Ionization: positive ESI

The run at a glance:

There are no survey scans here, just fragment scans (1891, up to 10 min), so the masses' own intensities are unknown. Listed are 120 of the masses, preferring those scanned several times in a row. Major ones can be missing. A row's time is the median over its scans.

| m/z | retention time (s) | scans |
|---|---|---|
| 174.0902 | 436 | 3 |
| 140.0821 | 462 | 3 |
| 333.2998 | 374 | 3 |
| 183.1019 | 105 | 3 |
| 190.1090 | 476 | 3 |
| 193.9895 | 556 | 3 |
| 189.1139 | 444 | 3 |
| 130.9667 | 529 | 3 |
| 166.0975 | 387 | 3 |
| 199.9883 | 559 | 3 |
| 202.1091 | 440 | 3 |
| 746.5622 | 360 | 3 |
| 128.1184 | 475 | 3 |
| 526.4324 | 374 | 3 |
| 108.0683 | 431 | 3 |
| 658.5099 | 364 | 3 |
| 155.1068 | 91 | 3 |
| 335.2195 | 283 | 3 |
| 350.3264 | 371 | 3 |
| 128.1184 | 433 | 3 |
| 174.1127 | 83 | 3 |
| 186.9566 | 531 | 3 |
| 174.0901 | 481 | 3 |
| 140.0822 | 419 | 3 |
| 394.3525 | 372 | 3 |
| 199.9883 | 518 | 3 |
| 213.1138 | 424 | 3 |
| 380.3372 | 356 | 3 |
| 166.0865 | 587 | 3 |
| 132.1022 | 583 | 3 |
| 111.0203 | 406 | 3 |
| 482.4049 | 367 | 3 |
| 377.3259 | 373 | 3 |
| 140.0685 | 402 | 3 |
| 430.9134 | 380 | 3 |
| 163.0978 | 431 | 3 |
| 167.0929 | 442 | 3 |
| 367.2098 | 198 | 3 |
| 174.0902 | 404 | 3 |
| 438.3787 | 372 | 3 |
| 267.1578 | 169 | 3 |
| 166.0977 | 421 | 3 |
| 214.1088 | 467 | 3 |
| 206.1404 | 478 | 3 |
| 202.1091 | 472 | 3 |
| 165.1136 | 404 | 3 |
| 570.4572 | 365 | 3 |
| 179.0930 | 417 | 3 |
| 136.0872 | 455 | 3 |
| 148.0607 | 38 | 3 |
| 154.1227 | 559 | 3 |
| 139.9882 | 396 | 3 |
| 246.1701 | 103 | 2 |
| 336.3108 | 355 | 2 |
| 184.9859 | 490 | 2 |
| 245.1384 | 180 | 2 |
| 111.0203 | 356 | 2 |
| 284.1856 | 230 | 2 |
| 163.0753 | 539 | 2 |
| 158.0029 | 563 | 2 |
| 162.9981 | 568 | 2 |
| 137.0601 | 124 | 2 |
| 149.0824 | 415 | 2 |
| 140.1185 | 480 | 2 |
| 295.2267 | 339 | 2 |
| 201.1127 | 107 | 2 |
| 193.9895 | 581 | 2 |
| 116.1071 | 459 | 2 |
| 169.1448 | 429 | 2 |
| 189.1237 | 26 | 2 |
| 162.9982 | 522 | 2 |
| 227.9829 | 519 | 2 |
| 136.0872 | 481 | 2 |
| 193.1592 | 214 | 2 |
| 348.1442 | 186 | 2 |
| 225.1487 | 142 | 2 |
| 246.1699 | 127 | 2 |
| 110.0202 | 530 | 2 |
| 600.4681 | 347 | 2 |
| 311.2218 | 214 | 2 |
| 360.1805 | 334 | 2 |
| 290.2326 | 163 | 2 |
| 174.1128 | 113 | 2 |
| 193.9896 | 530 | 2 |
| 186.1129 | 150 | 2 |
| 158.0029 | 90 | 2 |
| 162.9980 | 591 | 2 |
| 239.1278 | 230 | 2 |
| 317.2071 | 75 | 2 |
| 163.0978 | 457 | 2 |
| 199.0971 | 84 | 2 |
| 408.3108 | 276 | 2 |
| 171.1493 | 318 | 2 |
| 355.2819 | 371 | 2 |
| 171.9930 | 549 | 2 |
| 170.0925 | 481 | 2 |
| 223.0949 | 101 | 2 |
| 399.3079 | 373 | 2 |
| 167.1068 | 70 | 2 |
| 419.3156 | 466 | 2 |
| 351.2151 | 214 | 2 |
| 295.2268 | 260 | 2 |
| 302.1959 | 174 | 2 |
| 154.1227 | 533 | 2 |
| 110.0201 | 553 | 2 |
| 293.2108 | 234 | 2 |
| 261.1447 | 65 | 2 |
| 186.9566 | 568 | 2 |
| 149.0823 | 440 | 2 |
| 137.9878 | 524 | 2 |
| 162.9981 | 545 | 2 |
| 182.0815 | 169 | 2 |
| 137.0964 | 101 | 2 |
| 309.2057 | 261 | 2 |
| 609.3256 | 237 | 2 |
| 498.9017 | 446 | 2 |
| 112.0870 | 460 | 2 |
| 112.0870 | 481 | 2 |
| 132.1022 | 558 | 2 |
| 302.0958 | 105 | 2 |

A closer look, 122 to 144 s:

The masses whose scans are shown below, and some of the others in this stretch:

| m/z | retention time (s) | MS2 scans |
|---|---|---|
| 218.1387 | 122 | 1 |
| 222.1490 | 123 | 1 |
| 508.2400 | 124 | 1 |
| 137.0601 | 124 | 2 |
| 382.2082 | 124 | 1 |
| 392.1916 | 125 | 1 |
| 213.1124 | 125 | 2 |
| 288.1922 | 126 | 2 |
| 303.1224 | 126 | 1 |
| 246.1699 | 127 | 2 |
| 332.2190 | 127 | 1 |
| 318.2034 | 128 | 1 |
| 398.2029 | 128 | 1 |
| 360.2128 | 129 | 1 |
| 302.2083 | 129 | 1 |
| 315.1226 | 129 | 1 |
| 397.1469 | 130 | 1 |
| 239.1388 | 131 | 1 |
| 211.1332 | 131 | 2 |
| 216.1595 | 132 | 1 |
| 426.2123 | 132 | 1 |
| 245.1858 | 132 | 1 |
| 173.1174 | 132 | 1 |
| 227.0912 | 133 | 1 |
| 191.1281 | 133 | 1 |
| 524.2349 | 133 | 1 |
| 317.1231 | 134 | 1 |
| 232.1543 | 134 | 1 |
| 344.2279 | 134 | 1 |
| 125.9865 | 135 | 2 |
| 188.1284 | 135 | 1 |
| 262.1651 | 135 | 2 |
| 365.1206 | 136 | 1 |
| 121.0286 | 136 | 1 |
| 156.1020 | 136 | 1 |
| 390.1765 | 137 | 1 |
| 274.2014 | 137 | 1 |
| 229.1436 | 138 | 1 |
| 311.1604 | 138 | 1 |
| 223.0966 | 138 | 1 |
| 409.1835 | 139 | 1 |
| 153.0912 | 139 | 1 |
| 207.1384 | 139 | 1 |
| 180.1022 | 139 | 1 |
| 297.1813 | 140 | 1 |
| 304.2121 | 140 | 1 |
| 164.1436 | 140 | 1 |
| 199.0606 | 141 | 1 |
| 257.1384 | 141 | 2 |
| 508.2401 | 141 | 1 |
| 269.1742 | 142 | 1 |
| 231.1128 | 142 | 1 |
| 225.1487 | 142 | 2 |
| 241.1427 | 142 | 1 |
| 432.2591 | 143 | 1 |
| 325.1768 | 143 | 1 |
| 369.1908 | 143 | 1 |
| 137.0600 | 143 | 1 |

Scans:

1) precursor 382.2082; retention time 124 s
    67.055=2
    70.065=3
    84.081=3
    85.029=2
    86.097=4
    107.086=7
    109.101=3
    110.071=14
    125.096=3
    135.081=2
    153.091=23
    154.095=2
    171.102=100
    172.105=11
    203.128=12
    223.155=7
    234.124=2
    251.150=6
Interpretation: C16H32NO9+; most likely C16H28O9 as [M+NH4]+. No structure assigned. Estimated probability 0.96.
Fragment ions: 203.128: C10H19O4+ | 171.102: C9H15O3+ | 153.091: C9H13O2+ | 107.086: C8H11+

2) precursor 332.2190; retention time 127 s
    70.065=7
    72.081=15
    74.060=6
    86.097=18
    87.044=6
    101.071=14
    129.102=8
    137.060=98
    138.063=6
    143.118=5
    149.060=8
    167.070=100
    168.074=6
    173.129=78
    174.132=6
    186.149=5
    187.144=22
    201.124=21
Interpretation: C15H30N3O5+; most likely C15H29N3O5 as [M+H]+. No structure assigned. Estimated probability 0.86.
Chance of each structure for C15H29N3O5 [M+H]+: Thr-Val-Leu, CC(C)CC(NC(=O)C(NC(=O)C(N)C(C)O)C(C)C)C(=O)O (16%) | Thr-Val-Ile, CCC(C)C(NC(=O)C(NC(=O)C(N)C(C)O)C(C)C)C(=O)O (9%) | not listed (75%)
Fragment ions: 201.124: C9H17N2O3+ | 187.144: C9H19N2O2+ | 186.149: C10H20NO2+ | 173.129: C8H17N2O2+ | 167.070: C9H11O3+ | 149.060: C9H9O2+ | 143.118: C7H15N2O+ | 137.060: C8H9O2+ | 129.102: C6H13N2O+ | 101.071: C4H9N2O+ | 87.044: C4H7O2+ | 86.097: C5H12N+ | 74.060: C3H8NO+ | 72.081: C4H10N+ | 70.065: C4H8N+

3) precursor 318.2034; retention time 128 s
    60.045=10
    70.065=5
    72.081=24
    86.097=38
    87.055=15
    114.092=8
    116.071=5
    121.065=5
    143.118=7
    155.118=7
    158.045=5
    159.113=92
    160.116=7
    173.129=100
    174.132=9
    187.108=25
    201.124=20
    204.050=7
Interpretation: C14H28N3O5+; most likely C14H27N3O5 as [M+H]+. No structure assigned. Estimated probability 0.97. Likely class: Carboxylic acids and derivatives.
Chance of each structure for C14H27N3O5 [M+H]+: Ser-Val-Ile, CCC(C)C(NC(=O)C(NC(=O)C(N)CO)C(C)C)C(=O)O (20%) | Ser-Val-Leu, CC(C)CC(NC(=O)C(NC(=O)C(N)CO)C(C)C)C(=O)O (15%) | Ser-Leu-Val, CC(C)CC(NC(=O)C(N)CO)C(=O)NC(C(=O)O)C(C)C (7%) | not listed (58%)
Fragment ions: 201.124: C9H17N2O3+ | 187.108: C8H15N2O3+ | 173.129: C8H17N2O2+ | 159.113: C7H15N2O2+ | 158.045: C6H8NO4+ | 155.118: C8H15N2O+ | 143.118: C7H15N2O+ | 121.065: C8H9O+ | 116.071: C5H10NO2+ | 114.092: C6H12NO+ | 87.055: C3H7N2O+ | 86.097: C5H12N+ | 72.081: C4H10N+ | 70.065: C4H8N+ | 60.045: C2H6NO+

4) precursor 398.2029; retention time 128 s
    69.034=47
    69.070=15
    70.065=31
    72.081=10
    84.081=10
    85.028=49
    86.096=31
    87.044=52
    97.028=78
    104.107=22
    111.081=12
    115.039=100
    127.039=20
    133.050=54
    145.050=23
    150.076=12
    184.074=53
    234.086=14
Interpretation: Fragments with one fitting formula: 150.076 C5H12NO4+, 145.050 C6H9O4+, 133.050 C5H9O4+, 127.039 C6H7O3+, 115.039 C5H7O3+, 111.081 C7H11O+, 104.107 C5H14NO+, 97.028 C5H5O2+, 87.044 C4H7O2+, 86.096 C5H12N+, 85.028 C4H5O2+, 84.081 C5H10N+, 72.081 C4H10N+, 70.065 C4H8N+, 69.070 C5H9+, 69.034 C4H5O+. Commonly read as 104.107 (choline), 70.065 (proline immonium), though other structures fit.

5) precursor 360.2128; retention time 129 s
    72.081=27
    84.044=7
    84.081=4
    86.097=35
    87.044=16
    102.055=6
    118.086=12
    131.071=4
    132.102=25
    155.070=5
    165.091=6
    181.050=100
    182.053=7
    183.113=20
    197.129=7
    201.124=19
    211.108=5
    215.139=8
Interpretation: C16H30N3O6+; most likely C16H29N3O6 as [M+H]+. No structure assigned. Estimated probability 0.88.
Chance of each structure for C16H29N3O6 [M+H]+: Glu-Val-Leu, CC(C)CC(NC(=O)C(NC(=O)C(N)CCC(=O)O)C(C)C)C(=O)O (9%) | Glu-Val-Ile, CCC(C)C(NC(=O)C(NC(=O)C(N)CCC(=O)O)C(C)C)C(=O)O (3%) | not listed (88%)
Fragment ions: 215.139: C10H19N2O3+ | 211.108: C10H15N2O3+ | 201.124: C9H17N2O3+ | 197.129: C10H17N2O2+ | 183.113: C9H15N2O2+ | 181.050: C9H9O4+ | 165.091: C10H13O2+ | 155.070: C8H11O3+ | 132.102: C6H14NO2+ | 118.086: C5H12NO2+ | 102.055: C4H8NO2+ | 87.044: C4H7O2+ | 86.097: C5H12N+ | 84.081: C5H10N+ | 84.044: C4H6NO+ | 72.081: C4H10N+

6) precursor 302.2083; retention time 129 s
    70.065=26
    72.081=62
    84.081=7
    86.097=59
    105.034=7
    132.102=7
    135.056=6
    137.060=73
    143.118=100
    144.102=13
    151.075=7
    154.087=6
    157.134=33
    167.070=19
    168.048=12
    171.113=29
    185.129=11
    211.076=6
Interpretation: C14H28N3O4+; most likely C14H27N3O4 as [M+H]+. No structure assigned. Estimated probability 0.89.
Chance of each structure for C14H27N3O4 [M+H]+: Ala-Val-Leu, CC(C)CC(NC(=O)C(NC(=O)C(C)N)C(C)C)C(=O)O (18%) | Ala-Val-Ile, CCC(C)C(NC(=O)C(NC(=O)C(C)N)C(C)C)C(=O)O (9%) | not listed (73%)
Fragment ions: 185.129: C9H17N2O2+ | 171.113: C8H15N2O2+ | 157.134: C8H17N2O+ | 154.087: C8H12NO2+ | 151.075: C9H11O2+ | 144.102: C7H14NO2+ | 143.118: C7H15N2O+ | 137.060: C8H9O2+ | 135.056: C7H7N2O+ | 132.102: C6H14NO2+ | 105.034: C7H5O+ | 86.097: C5H12N+ | 84.081: C5H10N+ | 72.081: C4H10N+ | 70.065: C4H8N+

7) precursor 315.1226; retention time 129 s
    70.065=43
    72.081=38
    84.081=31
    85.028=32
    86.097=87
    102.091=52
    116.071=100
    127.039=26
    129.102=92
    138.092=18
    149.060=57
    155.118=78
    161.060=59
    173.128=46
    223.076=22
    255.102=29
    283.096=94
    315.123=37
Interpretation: Neutral losses: CH4O to 283.096, C2H4O2 to 255.102. Fragments with one fitting formula: 173.128 C8H17N2O2+, 155.118 C8H15N2O+, 138.092 C8H12NO+, 129.102 C6H13N2O+, 127.039 C6H7O3+, 116.071 C5H10NO2+, 102.091 C5H12NO+, 86.097 C5H12N+, 85.028 C4H5O2+, 84.081 C5H10N+, 72.081 C4H10N+, 70.065 C4H8N+. Commonly read as 86.097 (leucine or isoleucine immonium), 84.081 (lysine or pipecolate immonium), 70.065 (proline immonium), though other structures fit.

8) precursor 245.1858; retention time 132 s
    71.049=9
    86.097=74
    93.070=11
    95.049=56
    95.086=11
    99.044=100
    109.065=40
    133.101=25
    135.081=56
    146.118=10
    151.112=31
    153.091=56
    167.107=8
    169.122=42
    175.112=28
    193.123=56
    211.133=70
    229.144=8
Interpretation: C12H25N2O3+; most likely C12H24N2O3 as [M+H]+. No structure assigned. Estimated probability 0.97.
Chance of each structure for C12H24N2O3 [M+H]+: H-Leu-Ile-OH, CCC(C)C(NC(=O)C(N)CC(C)C)C(=O)O (6%) | Leucylleucine, CC(C)CC(N)C(=O)NC(CC(C)C)C(=O)O (5%) | not listed (89%)
Fragment ions: 169.122: C10H17O2+ | 167.107: C10H15O2+ | 153.091: C9H13O2+ | 151.112: C10H15O+ | 146.118: C7H16NO2+ | 135.081: C9H11O+ | 133.101: C10H13+ | 109.065: C7H9O+ | 99.044: C5H7O2+ | 95.086: C7H11+ | 95.049: C6H7O+ | 93.070: C7H9+ | 86.097: C5H12N+ | 71.049: C4H7O+

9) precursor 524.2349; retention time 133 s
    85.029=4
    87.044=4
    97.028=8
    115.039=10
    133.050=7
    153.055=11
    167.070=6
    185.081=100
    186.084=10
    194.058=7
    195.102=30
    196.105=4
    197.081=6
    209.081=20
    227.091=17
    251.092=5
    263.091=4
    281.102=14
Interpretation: Level 3: related to the [M+NH4]+ ion of Kelampayoside A, COc1cc(OC2OC(COC3OCC(O)(CO)C3O)C(O)C(O)C2O)cc(OC)c1OC, with +C2H4 (+28.0313 Da). Ion C22H38NO13+, neutral C22H34O13. The formula is firmer than the structure.
Fragment ions: 281.102: C14H17O6+ | 263.091: C14H15O5+ | 251.092: C13H15O5+ | 227.091: C11H15O5+ | 209.081: C11H13O4+ | 197.081: C10H13O4+ | 195.102: C11H15O3+ | 185.081: C9H13O4+ | 167.070: C9H11O3+ | 153.055: C8H9O3+ | 133.050: C5H9O4+ | 115.039: C5H7O3+ | 97.028: C5H5O2+ | 87.044: C4H7O2+ | 85.029: C4H5O2+

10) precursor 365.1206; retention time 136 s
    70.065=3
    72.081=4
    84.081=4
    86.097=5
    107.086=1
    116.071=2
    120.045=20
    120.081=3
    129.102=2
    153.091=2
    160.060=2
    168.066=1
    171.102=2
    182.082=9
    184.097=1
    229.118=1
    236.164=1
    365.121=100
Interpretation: Tentative formulas, best first: C14H17N6O6+ 0.59. If right, neutral C14H16N6O6, [M+H]+. Assuming C14H17N6O6+: assigned product ions: 184.097 C9H14NO3+, 182.082 C9H12NO3+, 168.066 C8H10NO3+, 160.060 C6H10NO4+, 153.091 C9H13O2+, 129.102 C6H13N2O+, 120.081 C8H10N+, 120.045 C7H6NO+, 116.071 C5H10NO2+, 107.086 C8H11+, 86.097 C5H12N+, 84.081 C5H10N+, 72.081 C4H10N+, 70.065 C4H8N+.

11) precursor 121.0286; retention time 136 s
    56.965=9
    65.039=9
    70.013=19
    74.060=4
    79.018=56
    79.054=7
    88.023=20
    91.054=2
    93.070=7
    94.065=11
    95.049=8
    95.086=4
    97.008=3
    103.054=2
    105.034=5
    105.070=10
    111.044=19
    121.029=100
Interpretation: Tentative composition C7H5O2+. Another ion of the same compound would help confirm this.

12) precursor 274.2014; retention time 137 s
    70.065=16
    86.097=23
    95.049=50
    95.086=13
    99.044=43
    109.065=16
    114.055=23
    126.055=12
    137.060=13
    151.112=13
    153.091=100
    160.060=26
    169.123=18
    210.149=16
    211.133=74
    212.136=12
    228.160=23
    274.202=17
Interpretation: Tentative composition C14H28NO4+. Estimated probability 0.69.
Fragment ions: 274.202: C14H28NO4+ precursor | 228.160: C12H22NO3+ | 211.133: C12H19O3+ | 210.149: C12H20NO2+ | 169.123: C10H17O2+ | 160.060: C6H10NO4+ | 137.060: C8H9O2+ | 109.065: C7H9O+ | 99.044: C5H7O2+ | 95.086: C7H11+ | 95.049: C6H7O+

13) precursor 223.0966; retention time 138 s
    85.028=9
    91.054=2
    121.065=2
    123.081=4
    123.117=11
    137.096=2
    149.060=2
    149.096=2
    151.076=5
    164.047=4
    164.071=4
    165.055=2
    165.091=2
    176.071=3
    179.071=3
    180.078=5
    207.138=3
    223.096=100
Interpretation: Neutral losses: C2H2O3 to 149.096, C3H2O3 to 137.096, C5H8O4 to 91.054. Fragments with one fitting formula: 165.091 C10H13O2+, 151.076 C9H11O2+, 149.096 C10H13O+, 137.096 C9H13O+, 123.081 C8H11O+, 121.065 C8H9O+, 91.054 C7H7+, 85.028 C4H5O2+. Commonly read as 91.054 (benzyl or tropylium), though other structures fit.

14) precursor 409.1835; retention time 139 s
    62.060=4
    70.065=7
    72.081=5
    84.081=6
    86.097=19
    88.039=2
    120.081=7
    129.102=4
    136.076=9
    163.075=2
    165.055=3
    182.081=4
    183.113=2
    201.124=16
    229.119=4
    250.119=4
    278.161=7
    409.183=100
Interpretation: Fragments with one fitting formula: 136.076 C8H10NO+, 129.102 C6H13N2O+, 120.081 C8H10N+, 88.039 C3H6NO2+, 86.097 C5H12N+, 84.081 C5H10N+, 72.081 C4H10N+, 70.065 C4H8N+, 62.060 C2H8NO+. Commonly read as 136.076 (tyrosine immonium), 120.081 (phenylalanine immonium), 84.081 (lysine or pipecolate immonium), though other structures fit. Tentative formulas, best first: C17H25N6O6+ 0.09.

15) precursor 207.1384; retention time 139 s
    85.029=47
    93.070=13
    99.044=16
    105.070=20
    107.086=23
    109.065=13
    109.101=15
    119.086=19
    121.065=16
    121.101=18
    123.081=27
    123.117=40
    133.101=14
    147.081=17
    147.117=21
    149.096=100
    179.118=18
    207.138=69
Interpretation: C13H19O2+; most likely C13H18O2 as [M+H]+. No structure assigned. Estimated probability 0.86.
Fragment ions: 207.138: C13H19O2+ precursor | 149.096: C10H13O+ | 147.117: C11H15+ | 147.081: C10H11O+ | 133.101: C10H13+ | 123.117: C9H15+ | 123.081: C8H11O+ | 121.101: C9H13+ | 121.065: C8H9O+ | 119.086: C9H11+ | 109.101: C8H13+ | 109.065: C7H9O+ | 107.086: C8H11+ | 105.070: C8H9+ | 99.044: C5H7O2+ | 93.070: C7H9+ | 85.029: C4H5O2+

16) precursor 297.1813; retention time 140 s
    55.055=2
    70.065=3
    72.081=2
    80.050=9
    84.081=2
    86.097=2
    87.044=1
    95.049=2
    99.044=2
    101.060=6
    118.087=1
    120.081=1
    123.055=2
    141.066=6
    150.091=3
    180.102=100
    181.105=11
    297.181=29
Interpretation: Tentative composition C15H25N2O4+. A better scan would help confirm this. Estimated probability 0.73.
Fragment ions: 297.181: C15H25N2O4+ precursor | 180.102: C10H14NO2+ | 141.066: C6H9N2O2+ | 101.060: C5H9O2+ | 80.050: C5H6N+

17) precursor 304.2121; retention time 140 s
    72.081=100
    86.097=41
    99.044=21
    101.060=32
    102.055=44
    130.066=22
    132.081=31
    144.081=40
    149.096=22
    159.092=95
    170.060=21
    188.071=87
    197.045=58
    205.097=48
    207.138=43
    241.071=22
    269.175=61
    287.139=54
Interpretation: Tentative composition C15H30NO5+. A better scan would help confirm this. Estimated probability 0.80.
Fragment ions: 269.175: C15H25O4+ | 207.138: C13H19O2+ | 149.096: C10H13O+ | 101.060: C5H9O2+ | 99.044: C5H7O2+

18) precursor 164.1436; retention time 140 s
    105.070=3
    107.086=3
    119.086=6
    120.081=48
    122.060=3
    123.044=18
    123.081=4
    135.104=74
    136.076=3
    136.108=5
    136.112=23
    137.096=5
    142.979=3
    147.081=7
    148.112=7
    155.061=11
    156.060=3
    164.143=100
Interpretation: [M+H]+ of C11H17N; best candidate, uncertain: N,N-diethyl-3-methylaniline, CCN(CC)c1cccc(C)c1. Estimated probability 0.52.
Chance of each structure for C11H17N [M+H]+: N,N-diethyl-3-methylaniline, CCN(CC)c1cccc(C)c1 (52%) | N,N-diethyl-4-methylaniline, CCN(CC)c1ccc(C)cc1 (4%) | not listed (44%)
Fragment ions: 164.143: C11H18N+ precursor | 148.112: C10H14N+ | 136.112: C9H14N+ | 135.104: C9H13N+• | 120.081: C8H10N+ | 119.086: C9H11+

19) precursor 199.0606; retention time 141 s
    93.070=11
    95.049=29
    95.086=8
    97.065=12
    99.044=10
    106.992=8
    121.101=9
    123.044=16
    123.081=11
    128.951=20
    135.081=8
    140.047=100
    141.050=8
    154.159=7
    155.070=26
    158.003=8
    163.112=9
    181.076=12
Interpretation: [M+H]+ of C9H10O5; a weak lead is Syringic acid, COc1cc(C(=O)O)cc(OC)c1O or something close to it. Estimated probability 0.53.
Chance of each structure for C9H10O5 [M+H]+: Syringic acid, COc1cc(C(=O)O)cc(OC)c1O (21%) | 3-Hydroxy-4,5-dimethoxybenzoic acid, COc1cc(C(=O)O)cc(O)c1OC (12%) | not listed (67%)
Fragment ions: 155.070: C8H11O3+ | 140.047: C7H8O3+• | 123.044: C7H7O2+ | 99.044: C5H7O2+ | 97.065: C6H9O+ | 95.049: C6H7O+ | 93.070: C7H9+

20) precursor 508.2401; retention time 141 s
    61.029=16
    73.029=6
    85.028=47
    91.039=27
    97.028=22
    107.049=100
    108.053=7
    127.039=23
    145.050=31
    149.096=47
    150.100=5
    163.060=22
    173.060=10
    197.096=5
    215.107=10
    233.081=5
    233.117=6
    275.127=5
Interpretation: C22H38NO12+; most likely C22H34O12 as [M+NH4]+. No structure assigned. Estimated probability 0.98.
Fragment ions: 275.127: C16H19O4+ | 233.117: C14H17O3+ | 233.081: C13H13O4+ | 215.107: C14H15O2+ | 197.096: C14H13O+ | 173.060: C11H9O2+ | 163.060: C6H11O5+ | 149.096: C10H13O+ | 145.050: C6H9O4+ | 127.039: C6H7O3+ | 107.049: C7H7O+ | 97.028: C5H5O2+ | 91.039: C3H7O3+ | 85.028: C4H5O2+ | 73.029: C3H5O2+ | 61.029: C2H5O2+

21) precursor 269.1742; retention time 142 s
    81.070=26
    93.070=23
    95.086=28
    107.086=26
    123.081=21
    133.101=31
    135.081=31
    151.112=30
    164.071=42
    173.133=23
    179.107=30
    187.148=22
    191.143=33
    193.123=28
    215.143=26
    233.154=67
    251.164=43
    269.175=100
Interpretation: Neutral losses: H2O to 251.164, 2 H2O to 233.154, 3 H2O to 215.143. Fragments with one fitting formula: 151.112 C10H15O+, 135.081 C9H11O+, 133.101 C10H13+, 123.081 C8H11O+, 107.086 C8H11+, 95.086 C7H11+, 93.070 C7H9+, 81.070 C6H9+.

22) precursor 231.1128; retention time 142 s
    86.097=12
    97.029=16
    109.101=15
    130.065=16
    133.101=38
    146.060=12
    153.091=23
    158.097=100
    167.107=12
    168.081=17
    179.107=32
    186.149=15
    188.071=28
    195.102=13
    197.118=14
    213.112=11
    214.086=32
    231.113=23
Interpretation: [M+H]+ of C13H14N2O2; best candidate, uncertain: Tetrahydroharman-3-carboxylic acid, CC1NC(C(=O)O)Cc2c1[nH]c1ccccc21. Estimated probability 0.60.
Chance of each structure for C13H14N2O2 [M+H]+: Tetrahydroharman-3-carboxylic acid, CC1NC(C(=O)O)Cc2c1[nH]c1ccccc21 (60%) | CC1c2c([nH]c3ccccc23)CNC1C(=O)O (5%) | not listed (35%)
Fragment ions: 231.113: C13H15N2O2+ precursor | 214.086: C13H12NO2+ | 188.071: C11H10NO2+ | 168.081: C12H10N+ | 158.097: C11H12N+ | 153.091: C9H13O2+ | 146.060: C9H8NO+ | 133.101: C10H13+ | 130.065: C9H8N+ | 97.029: C5H5O2+

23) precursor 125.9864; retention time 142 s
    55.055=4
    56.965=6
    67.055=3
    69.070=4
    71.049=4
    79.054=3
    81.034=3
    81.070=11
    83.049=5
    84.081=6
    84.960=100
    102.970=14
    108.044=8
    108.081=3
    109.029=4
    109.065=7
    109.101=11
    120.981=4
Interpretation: Probably not a sample metabolite as such: calcium adduct ion, CaC3H4NO2+. Estimated probability 0.65.

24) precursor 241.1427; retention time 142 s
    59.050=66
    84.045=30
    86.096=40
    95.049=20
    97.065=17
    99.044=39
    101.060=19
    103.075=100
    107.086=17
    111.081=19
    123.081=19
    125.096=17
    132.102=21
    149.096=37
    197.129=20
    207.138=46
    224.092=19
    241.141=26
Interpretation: Fragments with one fitting formula: 149.096 C10H13O+, 132.102 C6H14NO2+, 125.096 C8H13O+, 123.081 C8H11O+, 111.081 C7H11O+, 107.086 C8H11+, 103.075 C5H11O2+, 101.060 C5H9O2+, 99.044 C5H7O2+, 97.065 C6H9O+, 95.049 C6H7O+, 86.096 C5H12N+, 59.050 C3H7O+. Commonly read as 86.096 (leucine or isoleucine immonium), though other structures fit.

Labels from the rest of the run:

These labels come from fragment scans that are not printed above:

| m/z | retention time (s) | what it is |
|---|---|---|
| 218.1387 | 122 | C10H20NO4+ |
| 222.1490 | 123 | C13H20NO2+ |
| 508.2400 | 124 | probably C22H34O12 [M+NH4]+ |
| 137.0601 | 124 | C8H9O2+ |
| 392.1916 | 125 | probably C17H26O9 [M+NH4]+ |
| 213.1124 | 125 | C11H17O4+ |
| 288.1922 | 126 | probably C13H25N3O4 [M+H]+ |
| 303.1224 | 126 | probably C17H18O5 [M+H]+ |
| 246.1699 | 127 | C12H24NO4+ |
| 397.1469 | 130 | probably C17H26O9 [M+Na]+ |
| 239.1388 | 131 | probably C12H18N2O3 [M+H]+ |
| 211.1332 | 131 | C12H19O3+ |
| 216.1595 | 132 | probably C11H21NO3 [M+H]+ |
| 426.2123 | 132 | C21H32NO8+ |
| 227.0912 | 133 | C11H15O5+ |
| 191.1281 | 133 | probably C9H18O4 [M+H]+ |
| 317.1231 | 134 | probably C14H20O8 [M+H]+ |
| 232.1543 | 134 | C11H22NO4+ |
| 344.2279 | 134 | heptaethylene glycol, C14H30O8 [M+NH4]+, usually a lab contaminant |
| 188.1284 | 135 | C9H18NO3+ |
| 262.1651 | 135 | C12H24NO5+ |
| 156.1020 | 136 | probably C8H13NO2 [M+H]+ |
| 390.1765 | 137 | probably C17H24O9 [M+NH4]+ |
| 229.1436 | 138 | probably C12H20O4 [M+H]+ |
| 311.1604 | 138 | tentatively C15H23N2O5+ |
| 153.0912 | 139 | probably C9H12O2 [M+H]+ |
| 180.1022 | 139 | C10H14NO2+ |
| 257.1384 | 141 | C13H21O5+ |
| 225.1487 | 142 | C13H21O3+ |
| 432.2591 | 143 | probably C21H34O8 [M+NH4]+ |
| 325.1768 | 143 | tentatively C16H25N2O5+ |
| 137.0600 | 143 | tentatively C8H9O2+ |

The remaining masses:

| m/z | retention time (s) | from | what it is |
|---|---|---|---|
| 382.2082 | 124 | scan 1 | probably C16H28O9 [M+NH4]+ |
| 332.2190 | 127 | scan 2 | probably C15H29N3O5 [M+H]+ |
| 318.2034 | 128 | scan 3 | probably C14H27N3O5 [M+H]+ |
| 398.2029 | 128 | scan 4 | unknown |
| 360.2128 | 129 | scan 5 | probably C16H29N3O6 [M+H]+ |
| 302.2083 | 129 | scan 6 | probably C14H27N3O4 [M+H]+ |
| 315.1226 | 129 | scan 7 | unknown |
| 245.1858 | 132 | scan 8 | probably C12H24N2O3 [M+H]+ |
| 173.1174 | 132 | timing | probably [M+H-H2O]+ of the molecule that gives 191.1281 (C9H18O4) |
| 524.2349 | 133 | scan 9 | probably C22H34O13 [M+NH4]+ |
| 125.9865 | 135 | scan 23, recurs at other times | probably a calcium adduct ion (perhaps background, or a peak's tail) |
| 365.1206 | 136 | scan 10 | unknown |
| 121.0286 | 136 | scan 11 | tentatively C7H5O2+ |
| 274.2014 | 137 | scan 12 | tentatively C14H28NO4+ |
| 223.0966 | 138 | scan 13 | unknown |
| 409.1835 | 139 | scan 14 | unknown |
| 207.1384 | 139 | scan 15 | probably C13H18O2 [M+H]+ |
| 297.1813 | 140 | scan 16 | tentatively C15H25N2O4+ |
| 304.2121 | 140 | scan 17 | tentatively C15H30NO5+ |
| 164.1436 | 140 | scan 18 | tentatively N,N-diethyl-3-methylaniline, C11H17N [M+H]+ |
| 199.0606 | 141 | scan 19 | tentatively Syringic acid or an isomer, C9H10O5 [M+H]+ |
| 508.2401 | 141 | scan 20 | probably C22H34O12 [M+NH4]+ |
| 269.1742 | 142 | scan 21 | unknown |
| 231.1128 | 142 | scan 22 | tentatively Tetrahydroharman-3-carboxylic acid, C13H14N2O2 [M+H]+ |
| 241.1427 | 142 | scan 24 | unknown |
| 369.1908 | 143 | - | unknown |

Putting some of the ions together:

- At 133 s, 2 masses probably come from one molecule, C9H18O4: 191.1281 [M+H]+ and 173.1174 [M+H-H2O]+.